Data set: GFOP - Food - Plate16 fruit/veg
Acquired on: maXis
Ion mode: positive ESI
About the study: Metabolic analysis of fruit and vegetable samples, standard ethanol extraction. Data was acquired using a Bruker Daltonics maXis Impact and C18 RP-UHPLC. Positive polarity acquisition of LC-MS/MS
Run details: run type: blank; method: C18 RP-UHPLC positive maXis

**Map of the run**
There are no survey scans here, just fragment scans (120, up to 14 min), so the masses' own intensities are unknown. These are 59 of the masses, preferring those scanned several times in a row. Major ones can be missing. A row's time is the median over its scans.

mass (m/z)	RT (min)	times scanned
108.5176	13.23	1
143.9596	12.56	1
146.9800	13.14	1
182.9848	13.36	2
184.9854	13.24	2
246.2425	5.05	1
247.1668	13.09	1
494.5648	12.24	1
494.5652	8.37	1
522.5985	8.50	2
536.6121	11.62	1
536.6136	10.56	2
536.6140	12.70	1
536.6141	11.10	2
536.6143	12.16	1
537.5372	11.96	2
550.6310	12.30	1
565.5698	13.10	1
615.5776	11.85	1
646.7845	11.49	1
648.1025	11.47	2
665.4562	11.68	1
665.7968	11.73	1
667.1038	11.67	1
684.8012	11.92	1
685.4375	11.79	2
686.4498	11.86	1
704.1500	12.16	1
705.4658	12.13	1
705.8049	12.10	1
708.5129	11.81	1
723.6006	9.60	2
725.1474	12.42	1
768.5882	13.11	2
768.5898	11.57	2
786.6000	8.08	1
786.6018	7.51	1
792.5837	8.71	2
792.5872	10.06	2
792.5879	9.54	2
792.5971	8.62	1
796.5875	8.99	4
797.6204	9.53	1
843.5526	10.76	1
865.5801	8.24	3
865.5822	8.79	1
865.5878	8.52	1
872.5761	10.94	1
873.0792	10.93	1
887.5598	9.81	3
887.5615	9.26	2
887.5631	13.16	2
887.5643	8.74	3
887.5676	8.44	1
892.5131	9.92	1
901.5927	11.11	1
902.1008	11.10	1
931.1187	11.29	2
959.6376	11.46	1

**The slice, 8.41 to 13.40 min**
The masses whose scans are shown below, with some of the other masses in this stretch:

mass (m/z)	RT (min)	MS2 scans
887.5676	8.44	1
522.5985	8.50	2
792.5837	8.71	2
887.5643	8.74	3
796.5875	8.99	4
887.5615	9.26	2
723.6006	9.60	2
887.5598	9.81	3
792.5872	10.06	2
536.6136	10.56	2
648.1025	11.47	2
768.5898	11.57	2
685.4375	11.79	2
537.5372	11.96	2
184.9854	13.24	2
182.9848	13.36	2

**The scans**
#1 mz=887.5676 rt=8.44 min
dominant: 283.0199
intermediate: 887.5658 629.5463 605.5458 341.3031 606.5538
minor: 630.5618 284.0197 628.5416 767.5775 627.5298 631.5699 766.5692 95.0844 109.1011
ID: Ion C45H85NaO13P+, likely [M+Na]+ of C45H85O13P; structure open. Estimated probability 0.88.
Peak assignments: 341.3031: C21H41O3+ | 605.5458: C37H74NaO4+ | 629.5463: C39H74NaO4+ | 767.5775: C41H84O10P+ loss of C4HNaO3 | 887.5658: C45H85NaO13P+ precursor

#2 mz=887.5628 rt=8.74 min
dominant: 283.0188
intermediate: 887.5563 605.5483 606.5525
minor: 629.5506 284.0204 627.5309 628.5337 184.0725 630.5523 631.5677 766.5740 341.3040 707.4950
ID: Ion C45H85NaO13P+, likely [M+Na]+ of C45H85O13P; structure open. Estimated probability 0.90. Likely class: Glycerophospholipids.
Peak assignments: 283.0188: C6H13NaO9P+ | 341.3040: C21H41O3+ | 631.5677: C41H75O4+ | 887.5563: C45H85NaO13P+ precursor

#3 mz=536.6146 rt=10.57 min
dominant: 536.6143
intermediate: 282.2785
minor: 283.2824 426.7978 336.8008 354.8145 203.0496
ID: Likely inorganic or metal-containing ion. This scan alone may not settle the call. Estimated probability 0.70.

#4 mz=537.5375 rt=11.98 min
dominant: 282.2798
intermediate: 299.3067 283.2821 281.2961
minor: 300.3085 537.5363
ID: Tentatively N-[2-(hexadecanoylamino)ethyl]hexadecanamide, CCCCCCCCCCCCCCCC(=O)NCCNC(=O)CCCCCCCCCCCCCCC or a related isomer (C34H68N2O2, [M+H]+). Estimated probability 0.68.
Peak assignments: 281.2961: C18H37N2+ | 282.2798: C18H36NO+ | 299.3067: C18H39N2O+ | 537.5363: C34H69N2O2+ precursor

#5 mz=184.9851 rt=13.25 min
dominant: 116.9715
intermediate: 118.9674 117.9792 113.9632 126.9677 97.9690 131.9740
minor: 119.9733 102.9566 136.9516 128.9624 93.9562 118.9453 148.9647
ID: Likely inorganic or metal-containing ion. Estimated probability 0.80.

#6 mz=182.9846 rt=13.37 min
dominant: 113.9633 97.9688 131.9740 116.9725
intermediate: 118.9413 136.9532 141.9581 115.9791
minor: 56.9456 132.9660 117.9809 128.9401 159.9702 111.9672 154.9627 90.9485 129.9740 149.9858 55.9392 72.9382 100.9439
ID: Likely inorganic or metal-containing ion. Estimated probability 0.80.

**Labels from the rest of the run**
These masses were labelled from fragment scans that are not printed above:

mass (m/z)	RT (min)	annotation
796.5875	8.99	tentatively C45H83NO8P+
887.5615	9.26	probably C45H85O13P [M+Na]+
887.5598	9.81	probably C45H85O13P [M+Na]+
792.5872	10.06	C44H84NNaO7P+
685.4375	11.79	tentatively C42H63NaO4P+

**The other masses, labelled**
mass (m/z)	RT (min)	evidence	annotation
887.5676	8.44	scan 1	probably C45H85O13P [M+Na]+
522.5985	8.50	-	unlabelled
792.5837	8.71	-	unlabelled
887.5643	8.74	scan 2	probably C45H85O13P [M+Na]+
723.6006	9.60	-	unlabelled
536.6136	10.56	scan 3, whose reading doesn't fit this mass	unlabelled
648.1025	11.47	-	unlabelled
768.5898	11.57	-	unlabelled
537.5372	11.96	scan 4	tentatively N-[2-(hexadecanoylamino)ethyl]hexadecanamide or an isomer, C34H68N2O2 [M+H]+, usually a lab contaminant
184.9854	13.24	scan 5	probably an inorganic or metal-containing ion
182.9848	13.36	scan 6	probably an inorganic or metal-containing ion